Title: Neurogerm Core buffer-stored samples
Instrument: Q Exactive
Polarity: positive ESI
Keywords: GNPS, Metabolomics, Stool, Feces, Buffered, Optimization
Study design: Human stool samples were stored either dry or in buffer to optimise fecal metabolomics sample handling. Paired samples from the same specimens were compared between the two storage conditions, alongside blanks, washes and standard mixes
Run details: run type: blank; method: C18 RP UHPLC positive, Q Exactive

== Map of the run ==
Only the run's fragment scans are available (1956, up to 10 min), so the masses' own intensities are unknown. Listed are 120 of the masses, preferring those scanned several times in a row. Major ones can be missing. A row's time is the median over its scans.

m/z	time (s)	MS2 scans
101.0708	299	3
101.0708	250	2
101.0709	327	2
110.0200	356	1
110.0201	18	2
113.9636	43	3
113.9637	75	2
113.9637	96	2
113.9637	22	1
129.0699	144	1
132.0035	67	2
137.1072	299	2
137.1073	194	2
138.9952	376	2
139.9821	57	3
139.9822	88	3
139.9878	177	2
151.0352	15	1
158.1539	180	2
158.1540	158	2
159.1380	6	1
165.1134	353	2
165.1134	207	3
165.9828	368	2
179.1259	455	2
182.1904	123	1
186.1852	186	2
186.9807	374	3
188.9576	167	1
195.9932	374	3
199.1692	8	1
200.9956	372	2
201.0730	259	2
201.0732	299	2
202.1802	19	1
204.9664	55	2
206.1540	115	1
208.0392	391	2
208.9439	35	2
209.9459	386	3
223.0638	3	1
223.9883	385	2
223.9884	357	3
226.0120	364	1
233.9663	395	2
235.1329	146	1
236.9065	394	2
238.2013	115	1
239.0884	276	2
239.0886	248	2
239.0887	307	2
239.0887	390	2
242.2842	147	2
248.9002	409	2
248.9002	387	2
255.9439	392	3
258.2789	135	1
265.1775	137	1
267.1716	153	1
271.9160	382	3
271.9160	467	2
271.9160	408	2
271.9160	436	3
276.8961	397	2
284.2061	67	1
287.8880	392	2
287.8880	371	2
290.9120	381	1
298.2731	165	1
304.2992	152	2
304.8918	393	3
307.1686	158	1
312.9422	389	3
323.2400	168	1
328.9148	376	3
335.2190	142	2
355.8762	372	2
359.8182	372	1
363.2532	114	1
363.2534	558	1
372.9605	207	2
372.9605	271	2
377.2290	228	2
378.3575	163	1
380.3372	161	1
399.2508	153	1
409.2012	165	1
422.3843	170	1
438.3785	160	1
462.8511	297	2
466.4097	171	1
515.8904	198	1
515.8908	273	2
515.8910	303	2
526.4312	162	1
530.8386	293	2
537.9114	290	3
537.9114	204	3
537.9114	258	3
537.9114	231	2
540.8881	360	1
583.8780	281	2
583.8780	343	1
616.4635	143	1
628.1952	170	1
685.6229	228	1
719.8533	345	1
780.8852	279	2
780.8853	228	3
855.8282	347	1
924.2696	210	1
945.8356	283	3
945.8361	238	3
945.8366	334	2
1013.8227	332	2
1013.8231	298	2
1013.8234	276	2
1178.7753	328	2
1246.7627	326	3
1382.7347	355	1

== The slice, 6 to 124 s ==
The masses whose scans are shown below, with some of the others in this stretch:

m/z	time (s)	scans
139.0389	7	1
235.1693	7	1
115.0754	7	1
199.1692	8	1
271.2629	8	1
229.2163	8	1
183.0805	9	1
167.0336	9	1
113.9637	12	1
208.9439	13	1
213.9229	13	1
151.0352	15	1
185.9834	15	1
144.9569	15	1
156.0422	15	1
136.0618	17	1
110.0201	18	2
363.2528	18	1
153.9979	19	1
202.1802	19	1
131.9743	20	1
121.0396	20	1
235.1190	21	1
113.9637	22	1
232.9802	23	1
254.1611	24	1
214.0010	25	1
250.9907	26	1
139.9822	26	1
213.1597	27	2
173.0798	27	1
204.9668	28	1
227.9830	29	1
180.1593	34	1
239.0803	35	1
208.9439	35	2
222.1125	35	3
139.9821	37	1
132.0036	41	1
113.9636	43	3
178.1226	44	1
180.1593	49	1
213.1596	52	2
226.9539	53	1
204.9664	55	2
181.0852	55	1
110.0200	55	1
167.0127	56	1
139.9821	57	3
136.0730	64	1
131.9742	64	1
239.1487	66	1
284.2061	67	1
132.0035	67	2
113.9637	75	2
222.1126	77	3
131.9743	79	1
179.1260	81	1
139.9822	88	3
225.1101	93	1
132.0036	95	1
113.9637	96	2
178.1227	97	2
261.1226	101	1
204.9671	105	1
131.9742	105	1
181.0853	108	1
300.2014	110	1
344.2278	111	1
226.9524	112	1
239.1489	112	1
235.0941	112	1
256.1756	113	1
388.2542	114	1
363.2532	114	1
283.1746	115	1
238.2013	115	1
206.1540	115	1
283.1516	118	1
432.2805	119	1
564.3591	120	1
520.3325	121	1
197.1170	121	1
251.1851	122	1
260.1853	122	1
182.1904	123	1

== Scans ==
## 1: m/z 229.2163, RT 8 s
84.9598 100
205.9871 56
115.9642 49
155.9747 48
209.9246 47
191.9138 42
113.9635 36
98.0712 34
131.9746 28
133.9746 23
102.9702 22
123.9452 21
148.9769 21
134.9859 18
No confident match or formula.

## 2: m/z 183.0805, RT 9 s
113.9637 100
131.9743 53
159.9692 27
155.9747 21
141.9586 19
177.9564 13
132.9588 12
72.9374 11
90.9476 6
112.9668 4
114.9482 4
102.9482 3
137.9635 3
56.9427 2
Tentative composition C13H11O+. This spectrum alone may not be enough to confirm it. Some main peaks are unassigned, so the spectrum may be mixed.

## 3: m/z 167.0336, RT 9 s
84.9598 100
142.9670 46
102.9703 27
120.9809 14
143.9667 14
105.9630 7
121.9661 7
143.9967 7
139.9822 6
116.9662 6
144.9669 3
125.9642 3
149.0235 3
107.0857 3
Likely inorganic or metal-containing ion. Possibly formed in the source.

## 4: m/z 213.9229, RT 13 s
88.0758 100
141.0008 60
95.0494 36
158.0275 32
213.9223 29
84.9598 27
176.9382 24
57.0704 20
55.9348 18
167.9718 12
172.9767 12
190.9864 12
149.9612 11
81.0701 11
No annotation.

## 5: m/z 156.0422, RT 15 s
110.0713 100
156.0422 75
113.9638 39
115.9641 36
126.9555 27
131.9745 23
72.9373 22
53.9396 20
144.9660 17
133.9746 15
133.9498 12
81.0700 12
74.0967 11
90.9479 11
Tentative composition C3H11NO4P+. This spectrum alone may not be enough to confirm it. Some main peaks are unassigned, so the spectrum may be mixed.

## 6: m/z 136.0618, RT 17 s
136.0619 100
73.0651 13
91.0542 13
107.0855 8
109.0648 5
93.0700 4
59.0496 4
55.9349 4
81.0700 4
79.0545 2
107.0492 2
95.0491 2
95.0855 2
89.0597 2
Tentative composition C5H6N5+.

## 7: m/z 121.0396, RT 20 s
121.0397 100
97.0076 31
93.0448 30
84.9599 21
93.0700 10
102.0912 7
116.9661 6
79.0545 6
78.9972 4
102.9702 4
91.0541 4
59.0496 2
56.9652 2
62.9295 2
Ion formula C6H5N2O+; adduct and structure open.

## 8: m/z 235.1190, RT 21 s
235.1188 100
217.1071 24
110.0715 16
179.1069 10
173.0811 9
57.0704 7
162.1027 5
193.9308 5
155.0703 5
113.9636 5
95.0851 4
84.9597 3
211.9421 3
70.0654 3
[M+H]+ of C11H14N4O2, probably Cyclo(his-pro), O=C1C(Cc2cnc[nH]2)N=C(O)C2CCCN12.
Candidates for C11H14N4O2 [M+H]+, with the chance of each:
  Cyclo(his-pro), O=C1C(Cc2cnc[nH]2)N=C(O)C2CCCN12: 0.71
  other: 0.29
Annotated peaks:
  235.1188 C11H15N4O2+ (precursor)
  217.1071 C11H13N4O+ (H2O lost)
  162.1027 C9H12N3+ (C2H3NO2 lost)
  110.0715 C5H8N3+ histidine immonium
  95.0851 C7H11+
  70.0654 C4H8N+ pyrrolinium (proline/pyrrolidine immonium)
  57.0704 C4H9+

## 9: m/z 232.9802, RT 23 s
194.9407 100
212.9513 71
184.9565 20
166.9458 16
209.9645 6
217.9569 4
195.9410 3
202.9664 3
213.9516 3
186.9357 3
Likely inorganic or metal-containing ion.

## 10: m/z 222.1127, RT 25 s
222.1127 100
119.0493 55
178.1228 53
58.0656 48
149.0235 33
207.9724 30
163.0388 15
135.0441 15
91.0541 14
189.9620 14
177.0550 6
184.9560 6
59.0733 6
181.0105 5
Ion formula C12H16NO3+; adduct and structure open.
Candidates for C12H16NO3 [M]+, with the chance of each:
  C[N+](C)(C)CC(=O)c1ccc(C(=O)O)cc1 (in silico): 0.09
  C[N+](C)(C)C(C(=O)O)C(=O)c1ccccc1 (in silico): 0.07
  other: 0.84
Annotated peaks:
  222.1127 C12H16NO3+ (precursor)
  178.1228 C11H16NO+ (CO2 lost)
  177.0550 C10H9O3+ (C2H7N lost)
  163.0388 C9H7O3+ (C3H9N lost)
  149.0235 C8H5O3+ (C4H11N lost)
  135.0441 C8H7O2+ (C4H9NO lost)
  119.0493 C8H7O+
  91.0541 C7H7+
  58.0656 C3H8N+

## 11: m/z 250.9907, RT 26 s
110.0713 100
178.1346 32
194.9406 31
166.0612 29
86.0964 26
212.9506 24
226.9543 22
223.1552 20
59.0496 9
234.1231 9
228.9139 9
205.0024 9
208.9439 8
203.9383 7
Unassigned.

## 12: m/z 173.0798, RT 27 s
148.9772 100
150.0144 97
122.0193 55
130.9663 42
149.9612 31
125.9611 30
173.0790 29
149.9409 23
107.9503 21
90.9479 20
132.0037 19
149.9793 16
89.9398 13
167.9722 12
Likely inorganic or metal-containing ion. This scan alone may not settle the call.

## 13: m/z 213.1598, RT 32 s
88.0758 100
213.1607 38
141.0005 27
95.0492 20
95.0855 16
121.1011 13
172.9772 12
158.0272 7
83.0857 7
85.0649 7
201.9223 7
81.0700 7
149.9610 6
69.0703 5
Ion C11H21N2O2+, likely [M+H]+ of C11H20N2O2; structure open.
Candidates for C11H20N2O2 [M+H]+, with the chance of each:
  N-cyclohexylmorpholine-4-carboxamide, O=C(NC1CCCCC1)N1CCOCC1: 0.23
  other: 0.77
Annotated peaks:
  213.1607 C11H21N2O2+ (precursor)
  121.1011 C9H13+ (C2H8N2O2 lost)
  95.0855 C7H11+
  95.0492 C6H7O+
  88.0758 C4H10NO+
  85.0649 C5H9O+
  83.0857 C6H11+
  81.0700 C6H9+
  69.0703 C5H9+

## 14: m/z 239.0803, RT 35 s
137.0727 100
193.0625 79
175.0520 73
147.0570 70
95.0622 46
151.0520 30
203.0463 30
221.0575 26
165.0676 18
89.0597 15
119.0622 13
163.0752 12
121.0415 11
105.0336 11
Not annotated.

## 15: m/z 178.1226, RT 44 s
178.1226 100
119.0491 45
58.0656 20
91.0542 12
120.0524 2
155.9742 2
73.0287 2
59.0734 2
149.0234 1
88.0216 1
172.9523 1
Ion formula C11H16NO+; adduct and structure open. Likely class: Benzene and substituted derivatives.
Candidates for C11H16NO [M]+, with the chance of each:
  (3-formylphenyl)methyl-trimethylazanium, C[N+](C)(C)Cc1cccc(C=O)c1: 0.18
  (2-formylphenyl)methyl-trimethylazanium, C[N+](C)(C)Cc1ccccc1C=O: 0.18
  trimethyl(phenacyl)azanium, C[N+](C)(C)CC(=O)c1ccccc1: 0.16
  (4-formylphenyl)methyl-trimethylazanium, C[N+](C)(C)Cc1ccc(C=O)cc1: 0.04
  other: 0.44
Annotated peaks:
  178.1226 C11H16NO+ (precursor)
  119.0491 C8H7O+ (C3H9N lost)
  91.0542 C7H7+ (C4H9NO lost)
  58.0656 C3H8N+

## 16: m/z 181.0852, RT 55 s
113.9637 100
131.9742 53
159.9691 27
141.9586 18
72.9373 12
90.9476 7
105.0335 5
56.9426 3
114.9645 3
Likely inorganic or metal-containing ion.

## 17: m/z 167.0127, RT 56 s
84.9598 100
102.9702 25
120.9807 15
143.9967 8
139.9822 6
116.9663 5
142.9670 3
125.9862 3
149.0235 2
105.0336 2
Likely inorganic or metal-containing ion.

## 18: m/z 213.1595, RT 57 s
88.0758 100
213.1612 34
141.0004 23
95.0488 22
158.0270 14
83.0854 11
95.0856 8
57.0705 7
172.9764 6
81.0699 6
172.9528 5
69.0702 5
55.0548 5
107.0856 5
Ion C11H21N2O2+, likely [M+H]+ of C11H20N2O2; structure open.
Candidates for C11H20N2O2 [M+H]+, with the chance of each:
  N-cyclohexylmorpholine-4-carboxamide, O=C(NC1CCCCC1)N1CCOCC1: 0.23
  other: 0.77
Annotated peaks:
  213.1612 C11H21N2O2+ (precursor)
  107.0856 C8H11+
  95.0856 C7H11+
  95.0488 C6H7O+
  88.0758 C4H10NO+
  83.0854 C6H11+
  81.0699 C6H9+
  69.0702 C5H9+
  57.0705 C4H9+
  55.0548 C4H7+

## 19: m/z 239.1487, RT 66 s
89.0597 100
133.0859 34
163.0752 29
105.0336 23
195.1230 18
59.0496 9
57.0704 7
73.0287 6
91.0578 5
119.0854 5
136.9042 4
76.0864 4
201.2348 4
Ion formula C10H23O6+; adduct and structure open. Likely class: Organooxygen compounds. Possibly formed in the source.
Annotated peaks:
  195.1230 C8H19O5+ (C2H4O lost)
  133.0859 C6H13O3+
  119.0854 C9H11+
  105.0336 C7H5O+
  89.0597 C4H9O2+
  73.0287 C3H5O2+
  59.0496 C3H7O+
  57.0704 C4H9+

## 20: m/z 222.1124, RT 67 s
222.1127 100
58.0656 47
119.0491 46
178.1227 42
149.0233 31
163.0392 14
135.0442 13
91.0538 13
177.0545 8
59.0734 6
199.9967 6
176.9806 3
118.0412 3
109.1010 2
Ion formula C12H16NO3+; adduct and structure open.
Candidates for C12H16NO3 [M]+, with the chance of each:
  C[N+](C)(C)CC(=O)c1ccc(C(=O)O)cc1 (in silico): 0.09
  C[N+](C)(C)C(C(=O)O)C(=O)c1ccccc1 (in silico): 0.07
  other: 0.84
Annotated peaks:
  222.1127 C12H16NO3+ (precursor)
  178.1227 C11H16NO+ (CO2 lost)
  177.0545 C10H9O3+ (C2H7N lost)
  163.0392 C9H7O3+ (C3H9N lost)
  149.0233 C8H5O3+ (C4H11N lost)
  135.0442 C8H7O2+ (C4H9NO lost)
  119.0491 C8H7O+
  109.1010 C8H13+
  91.0538 C7H7+
  58.0656 C3H8N+

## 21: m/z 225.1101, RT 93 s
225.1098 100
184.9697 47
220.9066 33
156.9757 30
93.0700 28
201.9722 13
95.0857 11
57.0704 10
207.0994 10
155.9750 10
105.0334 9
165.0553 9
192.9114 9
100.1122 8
Tentative composition C10H18NaO4+. This spectrum alone may not be enough to confirm it.

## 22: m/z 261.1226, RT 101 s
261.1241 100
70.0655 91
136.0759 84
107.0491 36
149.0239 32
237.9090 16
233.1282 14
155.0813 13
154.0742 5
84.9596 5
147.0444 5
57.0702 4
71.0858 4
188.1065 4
Level 3: C14H16N2O3 | [M+H]+ | cyclo(tyrosyl-prolyl) or isomer | O=C1C(Cc2ccc(O)cc2)N=C(O)C2CCCN12.
Annotated peaks:
  261.1241 C14H17N2O3+ (precursor)
  233.1282 C13H17N2O2+ (CO lost)
  188.1065 C12H14NO+ (C2H3NO2 lost)
  155.0813 C7H11N2O2+
  147.0444 C9H7O2+
  136.0759 C8H10NO+
  107.0491 C7H7O+
  70.0655 C4H8N+

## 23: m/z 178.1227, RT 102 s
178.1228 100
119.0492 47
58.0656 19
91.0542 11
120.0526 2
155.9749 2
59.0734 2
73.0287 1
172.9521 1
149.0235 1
Ion formula C11H16NO+; adduct and structure open.
Candidates for C11H16NO [M]+, with the chance of each:
  (3-formylphenyl)methyl-trimethylazanium, C[N+](C)(C)Cc1cccc(C=O)c1: 0.18
  (2-formylphenyl)methyl-trimethylazanium, C[N+](C)(C)Cc1ccccc1C=O: 0.18
  trimethyl(phenacyl)azanium, C[N+](C)(C)CC(=O)c1ccccc1: 0.16
  (4-formylphenyl)methyl-trimethylazanium, C[N+](C)(C)Cc1ccc(C=O)cc1: 0.04
  other: 0.44
Annotated peaks:
  178.1228 C11H16NO+ (precursor)
  119.0492 C8H7O+ (C3H9N lost)
  91.0542 C7H7+ (C4H9NO lost)
  58.0656 C3H8N+

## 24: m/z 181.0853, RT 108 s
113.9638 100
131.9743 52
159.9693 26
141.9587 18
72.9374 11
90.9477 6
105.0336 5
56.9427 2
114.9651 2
Likely inorganic or metal-containing ion.

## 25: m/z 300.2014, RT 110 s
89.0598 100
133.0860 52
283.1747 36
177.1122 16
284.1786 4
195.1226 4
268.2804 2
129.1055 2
Hexaethylene glycol, OCCOCCOCCOCCOCCOCCO; C12H26O7, [M+NH4]+. No standard was run.
Candidates for C12H26O7 [M+NH4]+, with the chance of each:
  Hexaethylene glycol, OCCOCCOCCOCCOCCOCCO: 0.94
  other: 0.06
Annotated peaks:
  283.1747 C12H27O7+ (NH3 lost)
  133.0860 C6H13O3+
  89.0598 C4H9O2+

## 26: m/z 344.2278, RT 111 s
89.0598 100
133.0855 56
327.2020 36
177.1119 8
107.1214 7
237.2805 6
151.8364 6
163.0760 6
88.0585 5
heptaethylene glycol, OCCOCCOCCOCCOCCOCCOCCO; C14H30O8, [M+NH4]+. No standard was run.
Candidates for C14H30O8 [M+NH4]+, with the chance of each:
  heptaethylene glycol, OCCOCCOCCOCCOCCOCCOCCO: 0.94
  other: 0.06
Annotated peaks:
  327.2020 C14H31O8+ (NH3 lost)
  177.1119 C8H17O4+
  163.0760 C10H11O2+
  133.0855 C6H13O3+
  89.0598 C4H9O2+

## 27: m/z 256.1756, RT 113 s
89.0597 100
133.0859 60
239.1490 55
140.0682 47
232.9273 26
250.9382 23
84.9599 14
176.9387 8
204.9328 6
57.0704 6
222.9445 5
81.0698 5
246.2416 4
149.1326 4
[M+NH4]+ of C10H22O6, probably pentaethylene glycol, OCCOCCOCCOCCOCCO.
Candidates for C10H22O6 [M+NH4]+, with the chance of each:
  pentaethylene glycol, OCCOCCOCCOCCOCCO: 0.81
  other: 0.19
Annotated peaks:
  239.1490 C10H23O6+ (NH3 lost)
  133.0859 C6H13O3+
  89.0597 C4H9O2+
  81.0698 C6H9+
  57.0704 C4H9+

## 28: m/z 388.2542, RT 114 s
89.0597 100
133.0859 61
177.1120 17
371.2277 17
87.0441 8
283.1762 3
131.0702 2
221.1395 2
Octaethylene glycol, OCCOCCOCCOCCOCCOCCOCCOCCO; C16H34O9, [M+NH4]+. No standard was run.
Candidates for C16H34O9 [M+NH4]+, with the chance of each:
  Octaethylene glycol, OCCOCCOCCOCCOCCOCCOCCOCCO: 0.90
  other: 0.10
Annotated peaks:
  371.2277 C16H35O9+ (NH3 lost)
  177.1120 C8H17O4+
  133.0859 C6H13O3+
  89.0597 C4H9O2+
  87.0441 C4H7O2+

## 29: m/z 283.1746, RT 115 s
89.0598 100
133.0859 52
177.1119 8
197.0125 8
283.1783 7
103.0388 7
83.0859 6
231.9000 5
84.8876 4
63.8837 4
Comes out with scan 25, and the two masses fit one molecule, C12H26O7, as [M+NH4]+ there and [M+H]+ here. [M+H]+ of C12H26O7, probably Hexaethylene glycol, OCCOCCOCCOCCOCCOCCO.
Candidates for C12H26O7 [M+H]+, with the chance of each:
  Hexaethylene glycol, OCCOCCOCCOCCOCCOCCO: 0.81
  other: 0.19
Annotated peaks:
  283.1783 C12H27O7+ (precursor)
  177.1119 C8H17O4+
  133.0859 C6H13O3+
  103.0388 C4H7O3+
  89.0598 C4H9O2+
  83.0859 C6H11+

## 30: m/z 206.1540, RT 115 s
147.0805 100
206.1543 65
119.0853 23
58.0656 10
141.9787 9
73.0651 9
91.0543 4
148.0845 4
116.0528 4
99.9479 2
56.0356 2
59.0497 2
Ion formula C13H20NO+; adduct and structure open.
Candidates, with the chance of each:
  CC(=O)c1ccc(CC[N+](C)(C)C)cc1 as [M]+ (in silico): 0.13
  CCCNC1CCc2c(O)cccc2C1 as [M+H]+: 0.13
  other: 0.74
Annotated peaks:
  206.1543 C13H20NO+ (precursor)
  147.0805 C10H11O+ (C3H9N lost)
  119.0853 C9H11+ (C4H9NO lost)
  91.0543 C7H7+
  73.0651 C4H9O+
  58.0656 C3H8N+

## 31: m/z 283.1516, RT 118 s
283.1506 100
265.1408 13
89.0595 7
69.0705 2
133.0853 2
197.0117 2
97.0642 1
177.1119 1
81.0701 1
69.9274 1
Tentative composition C13H24NaO5+.
Annotated peaks:
  283.1506 C13H24NaO5+ (precursor)
  265.1408 C13H22NaO4+ (H2O lost)
  177.1119 C8H17O4+
  133.0853 C6H13O3+
  97.0642 C6H9O+
  89.0595 C4H9O2+
  81.0701 C6H9+
  69.0705 C5H9+

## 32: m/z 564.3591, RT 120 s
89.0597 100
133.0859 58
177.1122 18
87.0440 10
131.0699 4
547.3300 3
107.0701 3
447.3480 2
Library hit: dodecaethylene glycol; C24H50O13; [M+NH4]+; OCCOCCOCCOCCOCCOCCOCCOCCOCCOCCOCCOCCO. Isomers are not excluded.
Annotated peaks:
  547.3300 C24H51O13+ (NH3 lost)
  177.1122 C8H17O4+
  133.0859 C6H13O3+
  131.0699 C6H11O3+
  89.0597 C4H9O2+
  87.0440 C4H7O2+

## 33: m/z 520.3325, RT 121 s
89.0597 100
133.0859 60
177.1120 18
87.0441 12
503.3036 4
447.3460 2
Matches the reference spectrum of undecaethylene glycol. Formula C22H46O12, ion [M+NH4]+, structure OCCOCCOCCOCCOCCOCCOCCOCCOCCOCCOCCO. No standard was run, so an isomer is possible.
Annotated peaks:
  503.3036 C22H47O12+ (NH3 lost)
  177.1120 C8H17O4+
  133.0859 C6H13O3+
  89.0597 C4H9O2+
  87.0441 C4H7O2+

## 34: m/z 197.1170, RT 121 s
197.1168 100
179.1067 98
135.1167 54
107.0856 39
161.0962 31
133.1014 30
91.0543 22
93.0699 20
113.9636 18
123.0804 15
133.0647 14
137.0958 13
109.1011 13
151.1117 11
Level 3: C11H16O3 | [M+H]+ | Loliolide or isomer | CC1(C)CC(O)CC2(C)OC(=O)C=C12.
Annotated peaks:
  197.1168 C11H17O3+ (precursor)
  179.1067 C11H15O2+ (H2O lost)
  161.0962 C11H13O+ (2 H2O lost)
  151.1117 C10H15O+ (CH2O2 lost)
  137.0958 C9H13O+ (C2H4O2 lost)
  135.1167 C10H15+ (CH2O3 lost)
  133.1014 C10H13+ (CH2O2 + H2O lost)
  123.0804 C8H11O+ (C3H6O2 lost)
  109.1011 C8H13+ (C3H4O3 lost)
  107.0856 C8H11+ (C3H6O3 lost)
  93.0699 C7H9+
  91.0543 C7H7+

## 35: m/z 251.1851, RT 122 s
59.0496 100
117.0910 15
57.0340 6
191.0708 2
Tentatively Tetrapropylene glycol, CC(O)COC(C)COC(C)COC(C)CO or a related isomer (C12H26O5, [M+H]+). Likely class: Organooxygen compounds.
Candidates for C12H26O5 [M+H]+, with the chance of each:
  Tetrapropylene glycol, CC(O)COC(C)COC(C)COC(C)CO: 0.33
  CC(O)COCC(C)OC(C)COCC(C)O: 0.07
  1-[2-[2-(2-hydroxypropoxy)propoxy]propoxy]propan-2-ol, CC(O)COCC(C)OCC(C)OCC(C)O: 0.06
  3-[3-[3-(3-hydroxypropoxy)propoxy]propoxy]propan-1-ol, OCCCOCCCOCCCOCCCO: 0.04
  other: 0.50
Annotated peaks:
  117.0910 C6H13O2+
  59.0496 C3H7O+
  57.0340 C3H5O+

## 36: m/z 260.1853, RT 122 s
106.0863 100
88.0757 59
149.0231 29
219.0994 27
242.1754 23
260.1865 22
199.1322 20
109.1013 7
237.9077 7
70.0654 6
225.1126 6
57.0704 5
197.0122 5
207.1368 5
Ion formula C13H26NO4+; adduct and structure open.
Annotated peaks:
  260.1865 C13H26NO4+ (precursor)
  242.1754 C13H24NO3+ (H2O lost)
  207.1368 C13H19O2+ (2 H2O + NH3 lost)
  199.1322 C11H19O3+ (C2H7NO lost)
  109.1013 C8H13+
  106.0863 C4H12NO2+
  88.0757 C4H10NO+
  70.0654 C4H8N+
  57.0704 C4H9+

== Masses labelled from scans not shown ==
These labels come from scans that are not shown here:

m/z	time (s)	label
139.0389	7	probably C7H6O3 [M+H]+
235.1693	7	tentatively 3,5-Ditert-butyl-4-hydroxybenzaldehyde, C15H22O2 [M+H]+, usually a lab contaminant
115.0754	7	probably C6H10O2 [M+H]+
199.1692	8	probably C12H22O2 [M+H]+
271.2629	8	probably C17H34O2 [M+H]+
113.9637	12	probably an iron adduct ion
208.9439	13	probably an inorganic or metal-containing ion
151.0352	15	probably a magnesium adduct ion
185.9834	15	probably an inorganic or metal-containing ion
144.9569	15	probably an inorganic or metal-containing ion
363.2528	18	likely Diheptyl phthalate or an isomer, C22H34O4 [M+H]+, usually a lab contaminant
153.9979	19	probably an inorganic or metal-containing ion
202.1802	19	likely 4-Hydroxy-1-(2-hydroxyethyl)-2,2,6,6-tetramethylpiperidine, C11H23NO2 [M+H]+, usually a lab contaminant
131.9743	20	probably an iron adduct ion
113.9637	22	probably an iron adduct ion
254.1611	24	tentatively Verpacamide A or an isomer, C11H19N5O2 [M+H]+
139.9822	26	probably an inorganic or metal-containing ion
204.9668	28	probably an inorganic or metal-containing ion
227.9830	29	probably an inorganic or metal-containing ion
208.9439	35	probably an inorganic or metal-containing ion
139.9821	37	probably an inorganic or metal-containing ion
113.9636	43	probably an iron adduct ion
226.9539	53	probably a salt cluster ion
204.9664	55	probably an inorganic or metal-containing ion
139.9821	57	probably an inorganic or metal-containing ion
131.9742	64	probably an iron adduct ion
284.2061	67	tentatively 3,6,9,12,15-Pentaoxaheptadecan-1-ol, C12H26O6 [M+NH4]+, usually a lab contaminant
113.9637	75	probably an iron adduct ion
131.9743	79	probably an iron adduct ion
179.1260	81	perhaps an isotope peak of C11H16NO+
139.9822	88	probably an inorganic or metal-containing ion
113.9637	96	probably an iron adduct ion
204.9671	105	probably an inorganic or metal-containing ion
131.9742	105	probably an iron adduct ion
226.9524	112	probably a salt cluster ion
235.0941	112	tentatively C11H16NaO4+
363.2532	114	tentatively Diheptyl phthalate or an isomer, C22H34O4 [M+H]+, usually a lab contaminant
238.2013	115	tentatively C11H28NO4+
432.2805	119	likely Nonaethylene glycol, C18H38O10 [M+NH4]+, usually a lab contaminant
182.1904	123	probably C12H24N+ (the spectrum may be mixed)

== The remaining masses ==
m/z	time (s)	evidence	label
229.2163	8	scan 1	unassigned
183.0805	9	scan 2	tentatively C13H11O+ (the spectrum may be mixed)
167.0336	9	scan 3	probably an inorganic or metal-containing ion
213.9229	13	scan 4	unassigned
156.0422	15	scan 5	tentatively C3H11NO4P+ (the spectrum may be mixed)
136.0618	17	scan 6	tentatively C5H6N5+
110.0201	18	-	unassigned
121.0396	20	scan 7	probably C6H5N2O+
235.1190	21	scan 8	likely Cyclo(his-pro), C11H14N4O2 [M+H]+
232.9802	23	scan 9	probably an inorganic or metal-containing ion
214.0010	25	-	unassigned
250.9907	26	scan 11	unassigned
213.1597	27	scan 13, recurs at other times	probably C11H20N2O2 [M+H]+ (perhaps background, or a peak's tail)
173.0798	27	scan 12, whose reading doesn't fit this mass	unassigned
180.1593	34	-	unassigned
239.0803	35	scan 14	unassigned
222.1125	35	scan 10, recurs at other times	C12H16NO3+ (perhaps background, or a peak's tail)
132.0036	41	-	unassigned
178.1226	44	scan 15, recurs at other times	C11H16NO+ (perhaps background, or a peak's tail)
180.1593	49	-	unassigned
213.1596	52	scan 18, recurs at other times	probably C11H20N2O2 [M+H]+ (perhaps background, or a peak's tail)
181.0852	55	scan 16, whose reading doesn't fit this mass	unassigned
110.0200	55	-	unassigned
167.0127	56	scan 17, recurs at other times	probably an inorganic or metal-containing ion (perhaps background, or a peak's tail)
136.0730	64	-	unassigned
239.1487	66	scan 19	C10H23O6+
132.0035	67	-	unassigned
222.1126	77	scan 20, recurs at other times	C12H16NO3+ (perhaps background, or a peak's tail)
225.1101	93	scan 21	tentatively C10H18NaO4+
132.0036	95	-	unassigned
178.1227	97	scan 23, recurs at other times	C11H16NO+ (perhaps background, or a peak's tail)
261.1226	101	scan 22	tentatively cyclo(tyrosyl-prolyl) or an isomer, C14H16N2O3 [M+H]+
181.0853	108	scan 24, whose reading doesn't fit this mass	unassigned
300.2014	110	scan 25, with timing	probably [M+NH4]+ of the molecule that gives 283.1746 (likely Hexaethylene glycol), usually a lab contaminant
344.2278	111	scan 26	heptaethylene glycol, C14H30O8 [M+NH4]+, usually a lab contaminant
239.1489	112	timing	probably [M+H]+ of the molecule that gives 256.1756 (likely pentaethylene glycol), usually a lab contaminant
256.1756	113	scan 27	likely pentaethylene glycol, C10H22O6 [M+NH4]+, usually a lab contaminant
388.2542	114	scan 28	Octaethylene glycol, C16H34O9 [M+NH4]+, usually a lab contaminant
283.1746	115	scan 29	likely Hexaethylene glycol, C12H26O7 [M+H]+, usually a lab contaminant
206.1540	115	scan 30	C13H20NO+
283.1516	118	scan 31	tentatively C13H24NaO5+
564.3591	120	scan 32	putatively dodecaethylene glycol, C24H50O13 [M+NH4]+, usually a lab contaminant
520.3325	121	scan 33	putatively undecaethylene glycol, C22H46O12 [M+NH4]+, usually a lab contaminant
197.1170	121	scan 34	tentatively Loliolide or an isomer, C11H16O3 [M+H]+
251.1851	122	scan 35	tentatively Tetrapropylene glycol or an isomer, C12H26O5 [M+H]+, usually a lab contaminant
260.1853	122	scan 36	C13H26NO4+

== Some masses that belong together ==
- At 113 s, 2 masses probably come from one molecule, likely pentaethylene glycol (C10H22O6), usually a lab contaminant: 256.1756 [M+NH4]+ and 239.1489 [M+H]+.
- At 115 s, 2 masses probably come from one molecule, likely Hexaethylene glycol (C12H26O7), usually a lab contaminant: 283.1746 [M+H]+ and 300.2014 [M+NH4]+.